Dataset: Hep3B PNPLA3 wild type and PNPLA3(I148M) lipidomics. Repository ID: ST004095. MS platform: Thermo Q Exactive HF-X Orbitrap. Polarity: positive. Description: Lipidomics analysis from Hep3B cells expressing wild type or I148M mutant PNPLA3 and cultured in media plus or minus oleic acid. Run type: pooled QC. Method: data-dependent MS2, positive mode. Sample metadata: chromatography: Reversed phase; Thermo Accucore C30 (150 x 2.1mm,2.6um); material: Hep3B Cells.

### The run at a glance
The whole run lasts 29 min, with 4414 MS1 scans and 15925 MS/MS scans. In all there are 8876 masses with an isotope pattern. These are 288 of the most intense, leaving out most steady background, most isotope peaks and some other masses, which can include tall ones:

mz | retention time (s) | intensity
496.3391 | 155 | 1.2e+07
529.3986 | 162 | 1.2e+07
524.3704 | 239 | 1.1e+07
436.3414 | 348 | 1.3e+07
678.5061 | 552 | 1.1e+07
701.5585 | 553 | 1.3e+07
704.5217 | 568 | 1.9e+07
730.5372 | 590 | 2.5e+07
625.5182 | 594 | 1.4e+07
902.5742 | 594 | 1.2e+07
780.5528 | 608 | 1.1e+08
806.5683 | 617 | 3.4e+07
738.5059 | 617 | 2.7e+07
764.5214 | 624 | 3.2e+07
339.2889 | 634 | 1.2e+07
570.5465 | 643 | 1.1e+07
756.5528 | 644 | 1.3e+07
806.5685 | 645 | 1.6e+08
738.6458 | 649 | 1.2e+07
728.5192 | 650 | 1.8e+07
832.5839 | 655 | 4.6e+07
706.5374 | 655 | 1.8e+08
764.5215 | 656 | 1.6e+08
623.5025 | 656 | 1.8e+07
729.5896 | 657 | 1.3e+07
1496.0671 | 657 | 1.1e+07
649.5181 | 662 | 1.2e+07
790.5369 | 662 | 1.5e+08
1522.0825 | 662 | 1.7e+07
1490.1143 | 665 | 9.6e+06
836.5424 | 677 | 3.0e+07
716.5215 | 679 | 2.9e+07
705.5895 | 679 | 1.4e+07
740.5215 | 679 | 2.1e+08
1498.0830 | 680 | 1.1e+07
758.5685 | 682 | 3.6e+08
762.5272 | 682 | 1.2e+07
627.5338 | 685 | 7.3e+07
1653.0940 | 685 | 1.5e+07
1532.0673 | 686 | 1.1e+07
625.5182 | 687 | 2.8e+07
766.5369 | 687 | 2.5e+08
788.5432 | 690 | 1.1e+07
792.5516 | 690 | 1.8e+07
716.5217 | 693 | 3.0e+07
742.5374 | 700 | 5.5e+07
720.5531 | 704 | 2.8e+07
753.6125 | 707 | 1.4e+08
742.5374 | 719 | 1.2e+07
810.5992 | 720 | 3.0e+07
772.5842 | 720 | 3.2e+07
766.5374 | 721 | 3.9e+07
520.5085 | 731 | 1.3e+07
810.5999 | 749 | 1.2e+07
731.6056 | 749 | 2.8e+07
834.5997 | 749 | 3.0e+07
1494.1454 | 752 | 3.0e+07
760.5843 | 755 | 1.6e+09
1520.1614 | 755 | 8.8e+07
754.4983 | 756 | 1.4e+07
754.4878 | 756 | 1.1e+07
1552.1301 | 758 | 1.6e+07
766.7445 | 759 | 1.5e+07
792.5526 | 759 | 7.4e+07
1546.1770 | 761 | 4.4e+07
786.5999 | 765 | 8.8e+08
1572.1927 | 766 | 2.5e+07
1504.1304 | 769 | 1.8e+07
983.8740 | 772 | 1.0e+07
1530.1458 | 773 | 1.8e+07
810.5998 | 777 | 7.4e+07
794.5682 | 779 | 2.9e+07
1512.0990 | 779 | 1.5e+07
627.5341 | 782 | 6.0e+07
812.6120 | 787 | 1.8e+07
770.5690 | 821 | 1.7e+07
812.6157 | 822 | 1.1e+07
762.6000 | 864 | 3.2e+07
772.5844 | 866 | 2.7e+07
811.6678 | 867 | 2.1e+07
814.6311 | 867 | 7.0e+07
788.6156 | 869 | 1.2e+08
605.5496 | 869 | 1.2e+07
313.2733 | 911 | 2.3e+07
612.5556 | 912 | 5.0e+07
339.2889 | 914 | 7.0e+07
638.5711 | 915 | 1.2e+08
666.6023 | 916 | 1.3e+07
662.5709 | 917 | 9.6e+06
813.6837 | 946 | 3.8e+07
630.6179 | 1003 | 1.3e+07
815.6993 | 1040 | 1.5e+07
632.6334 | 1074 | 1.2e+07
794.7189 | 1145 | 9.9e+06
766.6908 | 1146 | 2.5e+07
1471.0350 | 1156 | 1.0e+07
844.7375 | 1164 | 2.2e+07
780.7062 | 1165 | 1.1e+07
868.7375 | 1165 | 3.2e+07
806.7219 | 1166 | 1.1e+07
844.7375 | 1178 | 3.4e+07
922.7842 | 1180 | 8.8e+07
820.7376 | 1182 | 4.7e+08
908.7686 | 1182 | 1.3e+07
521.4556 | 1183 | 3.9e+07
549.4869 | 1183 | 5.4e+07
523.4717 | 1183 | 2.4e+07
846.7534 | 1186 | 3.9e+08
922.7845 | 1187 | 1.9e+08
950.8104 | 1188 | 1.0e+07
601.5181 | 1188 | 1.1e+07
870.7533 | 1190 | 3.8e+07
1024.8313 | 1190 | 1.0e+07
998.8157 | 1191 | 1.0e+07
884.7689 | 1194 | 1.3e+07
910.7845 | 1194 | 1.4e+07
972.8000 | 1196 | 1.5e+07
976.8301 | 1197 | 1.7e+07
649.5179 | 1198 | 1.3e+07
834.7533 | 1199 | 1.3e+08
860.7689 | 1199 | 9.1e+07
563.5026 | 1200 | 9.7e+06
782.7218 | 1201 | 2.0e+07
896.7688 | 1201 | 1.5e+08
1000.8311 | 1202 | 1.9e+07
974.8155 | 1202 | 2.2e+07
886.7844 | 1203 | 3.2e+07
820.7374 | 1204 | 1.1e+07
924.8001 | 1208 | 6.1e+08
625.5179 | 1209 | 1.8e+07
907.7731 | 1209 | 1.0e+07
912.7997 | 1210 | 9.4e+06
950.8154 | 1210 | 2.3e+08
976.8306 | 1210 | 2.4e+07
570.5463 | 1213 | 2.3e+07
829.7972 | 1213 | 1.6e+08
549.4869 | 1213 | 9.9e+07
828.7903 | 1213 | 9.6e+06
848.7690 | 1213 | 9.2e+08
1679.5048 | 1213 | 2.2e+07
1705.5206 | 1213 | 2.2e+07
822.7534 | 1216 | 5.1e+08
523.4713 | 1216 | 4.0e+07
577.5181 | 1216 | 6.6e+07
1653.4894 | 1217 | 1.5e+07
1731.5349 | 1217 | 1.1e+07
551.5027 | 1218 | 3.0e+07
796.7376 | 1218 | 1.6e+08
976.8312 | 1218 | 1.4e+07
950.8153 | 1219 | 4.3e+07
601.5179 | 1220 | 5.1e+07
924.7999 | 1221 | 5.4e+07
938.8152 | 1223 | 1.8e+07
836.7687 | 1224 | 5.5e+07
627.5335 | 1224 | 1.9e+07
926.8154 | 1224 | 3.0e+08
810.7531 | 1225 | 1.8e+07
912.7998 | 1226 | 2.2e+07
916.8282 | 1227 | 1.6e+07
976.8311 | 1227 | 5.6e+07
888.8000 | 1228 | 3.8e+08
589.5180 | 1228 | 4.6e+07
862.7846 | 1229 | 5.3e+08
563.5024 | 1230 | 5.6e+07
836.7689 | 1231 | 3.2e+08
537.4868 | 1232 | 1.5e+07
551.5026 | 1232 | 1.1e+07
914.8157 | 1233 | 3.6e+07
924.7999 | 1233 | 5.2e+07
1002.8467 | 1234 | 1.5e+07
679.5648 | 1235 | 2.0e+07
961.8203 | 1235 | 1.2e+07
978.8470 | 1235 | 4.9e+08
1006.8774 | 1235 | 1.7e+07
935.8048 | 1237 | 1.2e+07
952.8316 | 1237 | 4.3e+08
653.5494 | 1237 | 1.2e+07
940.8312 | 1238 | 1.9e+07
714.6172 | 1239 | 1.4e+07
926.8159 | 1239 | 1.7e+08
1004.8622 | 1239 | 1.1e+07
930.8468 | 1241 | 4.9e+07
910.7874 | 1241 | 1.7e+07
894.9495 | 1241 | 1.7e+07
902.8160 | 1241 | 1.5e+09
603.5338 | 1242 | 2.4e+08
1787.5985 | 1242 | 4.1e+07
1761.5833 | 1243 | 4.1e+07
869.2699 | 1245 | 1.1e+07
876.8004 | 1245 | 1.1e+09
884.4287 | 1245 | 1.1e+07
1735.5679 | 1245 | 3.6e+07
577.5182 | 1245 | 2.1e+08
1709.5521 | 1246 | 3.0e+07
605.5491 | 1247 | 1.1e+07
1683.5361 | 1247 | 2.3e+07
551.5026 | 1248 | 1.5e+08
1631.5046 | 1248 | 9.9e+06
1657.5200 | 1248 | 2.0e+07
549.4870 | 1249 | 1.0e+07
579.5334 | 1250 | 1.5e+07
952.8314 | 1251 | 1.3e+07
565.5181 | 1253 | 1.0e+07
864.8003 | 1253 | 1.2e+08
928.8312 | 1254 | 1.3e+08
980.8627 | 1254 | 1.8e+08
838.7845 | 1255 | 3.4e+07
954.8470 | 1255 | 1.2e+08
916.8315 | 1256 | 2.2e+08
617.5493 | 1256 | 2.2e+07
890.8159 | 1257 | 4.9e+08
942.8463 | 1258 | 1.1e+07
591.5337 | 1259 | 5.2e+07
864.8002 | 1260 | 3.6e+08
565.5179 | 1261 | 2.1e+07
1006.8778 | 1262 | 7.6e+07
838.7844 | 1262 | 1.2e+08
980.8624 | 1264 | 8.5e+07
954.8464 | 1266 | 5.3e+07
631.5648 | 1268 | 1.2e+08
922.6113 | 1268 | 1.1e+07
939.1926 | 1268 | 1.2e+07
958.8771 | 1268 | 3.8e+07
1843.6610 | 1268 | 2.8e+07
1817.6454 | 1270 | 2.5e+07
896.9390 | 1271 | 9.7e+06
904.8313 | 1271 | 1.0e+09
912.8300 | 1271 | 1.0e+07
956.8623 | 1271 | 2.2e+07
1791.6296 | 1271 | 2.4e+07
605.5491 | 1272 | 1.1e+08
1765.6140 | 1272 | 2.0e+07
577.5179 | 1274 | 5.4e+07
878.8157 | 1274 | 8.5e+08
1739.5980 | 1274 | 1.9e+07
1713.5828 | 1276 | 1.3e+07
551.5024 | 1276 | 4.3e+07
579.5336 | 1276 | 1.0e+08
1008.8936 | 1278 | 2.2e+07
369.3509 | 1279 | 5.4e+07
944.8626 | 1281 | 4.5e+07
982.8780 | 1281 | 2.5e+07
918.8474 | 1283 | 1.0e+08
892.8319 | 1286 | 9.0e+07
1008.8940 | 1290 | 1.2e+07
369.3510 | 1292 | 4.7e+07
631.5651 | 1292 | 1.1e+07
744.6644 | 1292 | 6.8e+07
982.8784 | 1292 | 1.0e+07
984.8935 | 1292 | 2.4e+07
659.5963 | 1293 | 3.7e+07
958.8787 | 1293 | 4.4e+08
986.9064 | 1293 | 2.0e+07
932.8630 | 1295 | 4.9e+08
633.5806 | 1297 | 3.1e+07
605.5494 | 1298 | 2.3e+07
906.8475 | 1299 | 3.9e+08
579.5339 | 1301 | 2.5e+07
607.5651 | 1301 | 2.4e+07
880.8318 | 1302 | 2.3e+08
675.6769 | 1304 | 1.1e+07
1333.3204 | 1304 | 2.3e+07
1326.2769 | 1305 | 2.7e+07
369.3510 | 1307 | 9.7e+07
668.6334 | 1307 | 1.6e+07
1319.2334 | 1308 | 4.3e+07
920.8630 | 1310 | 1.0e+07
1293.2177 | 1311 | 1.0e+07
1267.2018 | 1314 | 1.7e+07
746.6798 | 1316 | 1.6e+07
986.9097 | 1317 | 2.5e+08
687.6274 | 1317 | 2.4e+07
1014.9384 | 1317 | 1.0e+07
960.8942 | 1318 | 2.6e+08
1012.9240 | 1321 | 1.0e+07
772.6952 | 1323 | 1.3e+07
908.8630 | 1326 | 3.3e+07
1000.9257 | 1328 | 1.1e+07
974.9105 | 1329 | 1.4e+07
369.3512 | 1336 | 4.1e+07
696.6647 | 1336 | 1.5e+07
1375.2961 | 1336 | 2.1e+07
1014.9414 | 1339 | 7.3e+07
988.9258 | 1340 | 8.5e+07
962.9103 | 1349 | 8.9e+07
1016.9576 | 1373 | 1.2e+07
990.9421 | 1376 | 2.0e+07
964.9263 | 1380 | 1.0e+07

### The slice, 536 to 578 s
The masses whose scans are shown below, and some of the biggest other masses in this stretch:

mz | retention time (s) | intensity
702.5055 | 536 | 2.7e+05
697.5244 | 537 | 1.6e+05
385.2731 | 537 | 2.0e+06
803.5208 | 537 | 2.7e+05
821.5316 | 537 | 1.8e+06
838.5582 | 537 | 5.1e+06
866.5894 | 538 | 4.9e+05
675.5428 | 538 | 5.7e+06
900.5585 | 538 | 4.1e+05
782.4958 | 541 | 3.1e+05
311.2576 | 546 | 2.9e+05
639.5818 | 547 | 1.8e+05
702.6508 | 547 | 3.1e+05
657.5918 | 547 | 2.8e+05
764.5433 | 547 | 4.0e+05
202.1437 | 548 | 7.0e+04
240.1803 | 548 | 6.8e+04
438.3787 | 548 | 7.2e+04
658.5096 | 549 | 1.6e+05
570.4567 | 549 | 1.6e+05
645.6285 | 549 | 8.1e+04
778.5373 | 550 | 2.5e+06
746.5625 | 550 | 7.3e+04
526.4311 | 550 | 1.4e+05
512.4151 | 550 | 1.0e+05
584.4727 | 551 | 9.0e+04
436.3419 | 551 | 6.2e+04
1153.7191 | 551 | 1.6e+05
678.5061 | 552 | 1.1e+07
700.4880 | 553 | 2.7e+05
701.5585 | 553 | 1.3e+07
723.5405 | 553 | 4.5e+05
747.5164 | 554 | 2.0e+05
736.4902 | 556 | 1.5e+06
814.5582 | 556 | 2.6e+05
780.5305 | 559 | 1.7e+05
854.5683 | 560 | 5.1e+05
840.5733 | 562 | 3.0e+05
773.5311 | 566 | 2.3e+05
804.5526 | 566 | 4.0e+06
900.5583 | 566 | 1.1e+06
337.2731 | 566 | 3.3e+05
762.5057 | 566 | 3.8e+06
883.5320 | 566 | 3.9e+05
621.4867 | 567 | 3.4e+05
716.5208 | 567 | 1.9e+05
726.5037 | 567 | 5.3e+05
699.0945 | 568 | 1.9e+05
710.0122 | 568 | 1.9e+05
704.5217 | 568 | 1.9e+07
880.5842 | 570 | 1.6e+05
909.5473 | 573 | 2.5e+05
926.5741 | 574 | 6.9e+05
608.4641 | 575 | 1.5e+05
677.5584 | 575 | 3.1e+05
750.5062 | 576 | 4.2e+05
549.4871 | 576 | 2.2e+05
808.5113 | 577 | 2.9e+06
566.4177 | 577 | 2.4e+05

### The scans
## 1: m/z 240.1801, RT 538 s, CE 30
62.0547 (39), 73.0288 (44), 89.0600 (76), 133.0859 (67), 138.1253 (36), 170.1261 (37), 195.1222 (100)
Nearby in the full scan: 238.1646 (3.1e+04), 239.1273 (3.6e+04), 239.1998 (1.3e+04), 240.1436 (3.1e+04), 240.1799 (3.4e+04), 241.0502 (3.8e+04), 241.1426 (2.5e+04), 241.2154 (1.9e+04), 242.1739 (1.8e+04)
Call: Mass differences fit C2H7N to 195.1222. Peaks explained: 195.1222 C8H19O5+, 89.0600 C4H9O2+, 73.0288 C3H5O2+. Likely 3,6,9,12-Tetraoxatetradecan-1-ol, CCOCCOCCOCCOCCO (C10H22O5, [M+NH4]+). Class: Organooxygen compounds.
Candidates for C10H22O5 [M+NH4]+, with the chance of each:
- 73% 3,6,9,12-Tetraoxatetradecan-1-ol, CCOCCOCCOCCOCCO
- 27% not listed

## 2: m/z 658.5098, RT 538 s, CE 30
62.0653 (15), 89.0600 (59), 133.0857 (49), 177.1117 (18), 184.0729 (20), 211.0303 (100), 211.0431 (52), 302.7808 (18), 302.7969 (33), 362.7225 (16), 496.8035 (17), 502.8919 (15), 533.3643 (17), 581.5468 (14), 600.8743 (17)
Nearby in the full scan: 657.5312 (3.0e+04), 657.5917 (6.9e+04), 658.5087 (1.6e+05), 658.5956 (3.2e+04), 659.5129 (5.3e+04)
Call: Best ion formula, uncertain: C33H72NO11+. This spectrum alone may not be enough to confirm it.

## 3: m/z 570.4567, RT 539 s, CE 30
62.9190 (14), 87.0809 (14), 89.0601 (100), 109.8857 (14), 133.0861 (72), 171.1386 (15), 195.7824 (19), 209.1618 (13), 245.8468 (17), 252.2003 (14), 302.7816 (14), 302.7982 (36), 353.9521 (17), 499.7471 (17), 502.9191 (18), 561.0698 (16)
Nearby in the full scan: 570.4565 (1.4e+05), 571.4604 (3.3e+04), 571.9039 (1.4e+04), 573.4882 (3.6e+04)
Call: No confident formula. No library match.

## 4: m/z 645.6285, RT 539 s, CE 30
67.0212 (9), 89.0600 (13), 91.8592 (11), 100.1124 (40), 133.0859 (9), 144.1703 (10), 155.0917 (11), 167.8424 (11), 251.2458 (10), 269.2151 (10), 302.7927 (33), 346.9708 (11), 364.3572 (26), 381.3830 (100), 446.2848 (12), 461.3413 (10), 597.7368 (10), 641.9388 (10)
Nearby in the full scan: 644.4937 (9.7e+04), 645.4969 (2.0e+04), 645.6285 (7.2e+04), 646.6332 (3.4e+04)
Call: Fragments: 364.3572 C24H46NO+, 100.1124 C6H14N+. Best ion formula, uncertain: C42H81N2O2+.

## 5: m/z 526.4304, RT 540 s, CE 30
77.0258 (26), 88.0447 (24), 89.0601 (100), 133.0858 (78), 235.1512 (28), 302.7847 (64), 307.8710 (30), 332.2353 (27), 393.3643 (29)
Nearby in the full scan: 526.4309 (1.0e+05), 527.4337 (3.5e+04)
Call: No confident formula. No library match.

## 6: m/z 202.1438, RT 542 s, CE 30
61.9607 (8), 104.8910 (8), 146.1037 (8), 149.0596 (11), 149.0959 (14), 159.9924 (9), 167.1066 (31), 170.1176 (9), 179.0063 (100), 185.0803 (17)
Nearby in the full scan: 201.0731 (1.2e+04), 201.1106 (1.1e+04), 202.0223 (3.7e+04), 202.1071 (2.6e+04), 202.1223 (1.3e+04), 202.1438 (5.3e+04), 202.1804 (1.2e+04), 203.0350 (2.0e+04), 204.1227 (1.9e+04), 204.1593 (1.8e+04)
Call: Mass differences fit H2O + NH3 to 167.1066. Best ion formula, uncertain: C10H20NO3+. This spectrum alone may not be enough to confirm it. Some main peaks are unassigned, so the spectrum may be mixed. The spectrum may be mixed.

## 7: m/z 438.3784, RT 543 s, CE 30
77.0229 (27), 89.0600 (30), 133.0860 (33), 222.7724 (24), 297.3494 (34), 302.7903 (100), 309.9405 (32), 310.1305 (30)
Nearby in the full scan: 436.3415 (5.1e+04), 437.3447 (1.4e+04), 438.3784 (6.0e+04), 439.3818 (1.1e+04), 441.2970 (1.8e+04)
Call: No confident formula. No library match.

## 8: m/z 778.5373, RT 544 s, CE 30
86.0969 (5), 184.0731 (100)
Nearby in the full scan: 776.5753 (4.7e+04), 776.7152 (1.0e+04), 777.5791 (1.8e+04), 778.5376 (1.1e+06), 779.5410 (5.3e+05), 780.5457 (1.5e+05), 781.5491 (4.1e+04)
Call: Assigned ions: 184.0731 C5H15NO4P+, 86.0969 C5H12N+. phosphatidylcholine; PC 36:6; C44H76NO8P; [M+H]+.

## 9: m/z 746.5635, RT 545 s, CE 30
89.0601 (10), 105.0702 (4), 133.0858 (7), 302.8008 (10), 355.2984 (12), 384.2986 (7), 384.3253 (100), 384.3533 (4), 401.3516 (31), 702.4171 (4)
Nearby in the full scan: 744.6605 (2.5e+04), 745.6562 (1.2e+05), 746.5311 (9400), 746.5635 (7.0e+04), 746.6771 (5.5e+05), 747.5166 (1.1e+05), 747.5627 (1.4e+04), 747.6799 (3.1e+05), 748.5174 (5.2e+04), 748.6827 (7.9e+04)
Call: No confident formula. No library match. The spectrum may be mixed.

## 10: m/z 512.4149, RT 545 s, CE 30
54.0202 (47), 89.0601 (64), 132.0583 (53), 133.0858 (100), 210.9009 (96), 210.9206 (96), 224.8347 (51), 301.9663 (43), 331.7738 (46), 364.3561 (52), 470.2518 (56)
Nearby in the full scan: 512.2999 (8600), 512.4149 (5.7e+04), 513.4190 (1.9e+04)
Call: Assigned ions: 133.0858 C6H13O3+, 89.0601 C4H9O2+. Best ion formula, uncertain: C26H58NO8+. Some main peaks are unassigned, so the spectrum may be mixed.

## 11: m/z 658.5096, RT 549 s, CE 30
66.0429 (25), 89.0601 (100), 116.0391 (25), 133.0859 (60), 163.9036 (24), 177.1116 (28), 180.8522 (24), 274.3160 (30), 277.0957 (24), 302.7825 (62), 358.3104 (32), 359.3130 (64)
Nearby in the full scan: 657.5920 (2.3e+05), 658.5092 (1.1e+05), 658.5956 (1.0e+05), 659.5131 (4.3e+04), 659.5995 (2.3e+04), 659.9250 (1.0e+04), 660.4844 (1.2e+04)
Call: Best ion formula, uncertain: C33H72NO11+. This spectrum alone may not be enough to confirm it.

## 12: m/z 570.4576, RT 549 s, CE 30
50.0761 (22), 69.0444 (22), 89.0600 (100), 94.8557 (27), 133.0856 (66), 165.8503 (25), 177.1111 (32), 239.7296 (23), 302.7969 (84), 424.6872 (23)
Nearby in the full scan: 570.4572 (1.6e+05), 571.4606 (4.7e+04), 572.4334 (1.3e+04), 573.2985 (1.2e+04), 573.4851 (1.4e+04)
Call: Best ion formula, uncertain: C29H64NO9+. This spectrum alone may not be enough to confirm it. Some main peaks are unassigned, so the spectrum may be mixed.

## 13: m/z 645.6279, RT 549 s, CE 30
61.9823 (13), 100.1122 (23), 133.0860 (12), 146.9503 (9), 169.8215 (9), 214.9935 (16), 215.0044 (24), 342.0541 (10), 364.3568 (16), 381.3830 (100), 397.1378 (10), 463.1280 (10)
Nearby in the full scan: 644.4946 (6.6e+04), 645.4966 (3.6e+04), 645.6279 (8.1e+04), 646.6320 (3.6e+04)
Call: Best ion formula, uncertain: C42H81N2O2+.

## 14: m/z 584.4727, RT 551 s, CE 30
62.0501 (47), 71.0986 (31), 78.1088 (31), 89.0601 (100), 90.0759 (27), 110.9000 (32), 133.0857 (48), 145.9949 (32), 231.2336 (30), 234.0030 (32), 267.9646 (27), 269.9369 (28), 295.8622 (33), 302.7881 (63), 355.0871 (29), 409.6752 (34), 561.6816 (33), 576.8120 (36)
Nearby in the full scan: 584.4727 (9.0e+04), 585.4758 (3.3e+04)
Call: Best ion formula, uncertain: C30H66NO9+. Some main peaks are unassigned, so the spectrum may be mixed.

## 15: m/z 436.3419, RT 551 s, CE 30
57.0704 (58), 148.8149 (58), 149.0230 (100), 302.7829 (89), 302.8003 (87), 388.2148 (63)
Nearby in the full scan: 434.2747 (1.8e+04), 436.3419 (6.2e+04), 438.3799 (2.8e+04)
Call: Tentatively Diisononyl phthalate, CC(C)CCCCCCOC(=O)c1ccccc1C(=O)OCCCCCCC(C)C or a related isomer (C26H42O4, [M+NH4]+). Some main peaks are unassigned, so the spectrum may be mixed.

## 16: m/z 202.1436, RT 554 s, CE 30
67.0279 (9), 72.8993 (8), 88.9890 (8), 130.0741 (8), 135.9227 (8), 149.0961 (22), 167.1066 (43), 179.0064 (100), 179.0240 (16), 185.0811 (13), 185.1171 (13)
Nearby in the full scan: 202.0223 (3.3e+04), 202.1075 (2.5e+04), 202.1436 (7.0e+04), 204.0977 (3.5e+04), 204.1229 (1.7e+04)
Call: Mass differences fit NH3 to 185.1171, H2O + NH3 to 167.1066. Best ion formula, uncertain: C10H20NO3+. This spectrum alone may not be enough to confirm it.

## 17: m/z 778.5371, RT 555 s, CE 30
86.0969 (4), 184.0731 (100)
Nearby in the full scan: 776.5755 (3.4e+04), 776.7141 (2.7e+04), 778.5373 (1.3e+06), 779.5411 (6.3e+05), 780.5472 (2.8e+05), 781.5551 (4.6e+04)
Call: Fragment formulas: 184.0731 C5H15NO4P+, 86.0969 C5H12N+. Level 3: PC 36:6 | C44H76NO8P | [M+H]+.

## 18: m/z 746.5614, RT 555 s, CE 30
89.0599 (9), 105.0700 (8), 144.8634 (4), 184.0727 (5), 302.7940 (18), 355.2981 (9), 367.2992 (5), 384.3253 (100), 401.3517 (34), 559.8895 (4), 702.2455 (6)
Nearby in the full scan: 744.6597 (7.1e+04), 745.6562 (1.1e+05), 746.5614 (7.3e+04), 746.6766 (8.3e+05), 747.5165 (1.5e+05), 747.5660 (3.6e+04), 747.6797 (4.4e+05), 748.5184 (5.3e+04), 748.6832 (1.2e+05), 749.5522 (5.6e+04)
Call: No confident formula. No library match. The spectrum may be mixed.

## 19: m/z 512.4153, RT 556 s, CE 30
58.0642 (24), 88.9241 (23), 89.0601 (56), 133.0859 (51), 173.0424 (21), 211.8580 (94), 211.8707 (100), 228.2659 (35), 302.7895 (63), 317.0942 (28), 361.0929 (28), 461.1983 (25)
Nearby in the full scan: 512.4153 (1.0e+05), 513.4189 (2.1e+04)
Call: No confident formula. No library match.

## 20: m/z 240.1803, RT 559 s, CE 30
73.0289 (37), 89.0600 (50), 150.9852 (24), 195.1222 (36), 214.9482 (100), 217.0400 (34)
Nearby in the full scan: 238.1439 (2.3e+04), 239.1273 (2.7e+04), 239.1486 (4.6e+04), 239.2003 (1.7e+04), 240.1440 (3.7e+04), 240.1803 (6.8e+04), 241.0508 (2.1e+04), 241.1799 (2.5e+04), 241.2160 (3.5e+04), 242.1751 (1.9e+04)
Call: Mass differences fit C2H7N to 195.1222. No confident formula. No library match.

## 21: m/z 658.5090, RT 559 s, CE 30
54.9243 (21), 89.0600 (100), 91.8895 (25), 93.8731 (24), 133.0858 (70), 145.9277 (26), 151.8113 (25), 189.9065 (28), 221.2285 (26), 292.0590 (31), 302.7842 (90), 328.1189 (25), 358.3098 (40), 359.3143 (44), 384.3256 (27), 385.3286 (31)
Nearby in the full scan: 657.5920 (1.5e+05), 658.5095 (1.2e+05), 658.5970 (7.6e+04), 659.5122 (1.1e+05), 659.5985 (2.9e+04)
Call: No confident formula. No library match.

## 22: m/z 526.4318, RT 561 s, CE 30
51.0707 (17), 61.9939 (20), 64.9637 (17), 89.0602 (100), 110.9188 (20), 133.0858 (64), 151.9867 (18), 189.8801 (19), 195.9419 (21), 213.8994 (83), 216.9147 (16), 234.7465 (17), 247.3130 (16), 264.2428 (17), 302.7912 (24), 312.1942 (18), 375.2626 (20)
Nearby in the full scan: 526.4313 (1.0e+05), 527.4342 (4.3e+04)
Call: No confident formula. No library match.

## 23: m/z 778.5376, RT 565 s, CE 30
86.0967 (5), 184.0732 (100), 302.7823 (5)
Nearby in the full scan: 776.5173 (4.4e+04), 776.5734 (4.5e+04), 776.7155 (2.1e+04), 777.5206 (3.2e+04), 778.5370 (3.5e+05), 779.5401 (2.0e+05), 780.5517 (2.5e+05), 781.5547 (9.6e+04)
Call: Lipid: PC 36:6 (C44H76NO8P, [M+H]+).

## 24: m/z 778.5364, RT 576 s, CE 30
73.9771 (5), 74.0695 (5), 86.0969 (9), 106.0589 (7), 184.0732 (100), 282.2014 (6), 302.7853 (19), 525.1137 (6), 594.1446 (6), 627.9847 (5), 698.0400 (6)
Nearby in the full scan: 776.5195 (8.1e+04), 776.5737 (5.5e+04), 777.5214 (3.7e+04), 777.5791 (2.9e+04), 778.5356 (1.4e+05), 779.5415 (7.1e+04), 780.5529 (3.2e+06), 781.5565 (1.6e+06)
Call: Level 3: PC 36:6 | C44H76NO8P | [M+H]+. Sum composition; the individual chains are not resolved.

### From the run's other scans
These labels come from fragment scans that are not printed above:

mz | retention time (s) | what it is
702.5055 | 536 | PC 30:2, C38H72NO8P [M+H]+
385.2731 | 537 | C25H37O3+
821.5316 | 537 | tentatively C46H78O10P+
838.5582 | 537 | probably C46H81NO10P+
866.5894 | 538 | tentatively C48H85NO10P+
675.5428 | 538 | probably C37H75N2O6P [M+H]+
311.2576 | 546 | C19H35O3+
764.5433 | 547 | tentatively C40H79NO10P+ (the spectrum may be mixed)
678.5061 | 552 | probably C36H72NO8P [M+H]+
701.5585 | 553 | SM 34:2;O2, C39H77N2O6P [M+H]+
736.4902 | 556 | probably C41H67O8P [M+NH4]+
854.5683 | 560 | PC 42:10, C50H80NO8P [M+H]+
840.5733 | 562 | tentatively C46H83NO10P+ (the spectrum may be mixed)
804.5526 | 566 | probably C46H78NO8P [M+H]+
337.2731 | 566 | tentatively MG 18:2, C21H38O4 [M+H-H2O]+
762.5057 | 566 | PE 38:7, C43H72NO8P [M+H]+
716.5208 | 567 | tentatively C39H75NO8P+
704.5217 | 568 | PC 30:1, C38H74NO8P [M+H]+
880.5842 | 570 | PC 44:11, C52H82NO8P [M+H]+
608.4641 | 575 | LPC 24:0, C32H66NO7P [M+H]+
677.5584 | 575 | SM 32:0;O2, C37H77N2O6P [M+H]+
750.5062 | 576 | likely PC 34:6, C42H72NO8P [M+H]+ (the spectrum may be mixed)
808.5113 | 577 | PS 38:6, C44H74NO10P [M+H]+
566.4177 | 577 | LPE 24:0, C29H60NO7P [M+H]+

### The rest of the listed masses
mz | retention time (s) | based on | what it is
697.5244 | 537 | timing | probably [M+Na]+ of the molecule that gives 675.5428 (C37H75N2O6P)
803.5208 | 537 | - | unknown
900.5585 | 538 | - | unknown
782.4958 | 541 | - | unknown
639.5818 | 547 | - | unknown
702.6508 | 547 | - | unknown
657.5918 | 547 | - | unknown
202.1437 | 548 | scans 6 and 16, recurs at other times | tentatively C10H20NO3+ (the spectrum may be mixed) (perhaps background, or a peak's tail)
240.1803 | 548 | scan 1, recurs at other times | likely 3,6,9,12-Tetraoxatetradecan-1-ol, C10H22O5 [M+NH4]+, usually a lab contaminant (perhaps background, or a peak's tail)
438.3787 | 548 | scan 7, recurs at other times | unknown (perhaps background, or a peak's tail)
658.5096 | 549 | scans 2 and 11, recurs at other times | tentatively C33H72NO11+ (perhaps background, or a peak's tail)
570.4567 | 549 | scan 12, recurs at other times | tentatively C29H64NO9+ (the spectrum may be mixed) (perhaps background, or a peak's tail)
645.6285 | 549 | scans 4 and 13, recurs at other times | tentatively C42H81N2O2+ (perhaps background, or a peak's tail)
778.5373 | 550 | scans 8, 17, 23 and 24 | PC 36:6, C44H76NO8P [M+H]+
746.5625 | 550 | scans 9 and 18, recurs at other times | unknown (perhaps background, or a peak's tail)
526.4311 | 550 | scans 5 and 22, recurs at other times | unknown (perhaps background, or a peak's tail)
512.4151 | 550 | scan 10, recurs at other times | tentatively C26H58NO8+ (the spectrum may be mixed) (perhaps background, or a peak's tail)
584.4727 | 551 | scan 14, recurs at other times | tentatively C30H66NO9+ (the spectrum may be mixed) (perhaps background, or a peak's tail)
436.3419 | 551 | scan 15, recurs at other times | tentatively Diisononyl phthalate or an isomer, C26H42O4 [M+NH4]+ (the spectrum may be mixed), usually a lab contaminant (perhaps background, or a peak's tail)
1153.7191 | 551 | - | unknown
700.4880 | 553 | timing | probably [M+Na]+ of the molecule that gives 678.5061 (C36H72NO8P)
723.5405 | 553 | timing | probably [M+Na]+ of the molecule that gives 701.5585 (SM 34:2;O2)
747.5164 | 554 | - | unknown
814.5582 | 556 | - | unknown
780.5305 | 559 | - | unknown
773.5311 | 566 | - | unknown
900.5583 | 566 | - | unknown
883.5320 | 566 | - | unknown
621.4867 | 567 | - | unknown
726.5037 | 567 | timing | probably [M+Na]+ of the molecule that gives 704.5217 (PC 30:1)
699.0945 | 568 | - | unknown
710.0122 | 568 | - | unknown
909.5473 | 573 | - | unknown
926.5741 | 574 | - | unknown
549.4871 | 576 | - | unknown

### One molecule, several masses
- At 538 s, 2 masses probably come from one molecule, C37H75N2O6P: 675.5428 [M+H]+ and 697.5244 [M+Na]+.
- At 552 s, 2 masses probably come from one molecule, C36H72NO8P: 678.5061 [M+H]+ and 700.4880 [M+Na]+.
- At 553 s, 2 masses probably come from one molecule, SM 34:2;O2 (C39H77N2O6P): 701.5585 [M+H]+ and 723.5405 [M+Na]+.
- At 568 s, 2 masses probably come from one molecule, PC 30:1 (C38H74NO8P): 704.5217 [M+H]+ and 726.5037 [M+Na]+.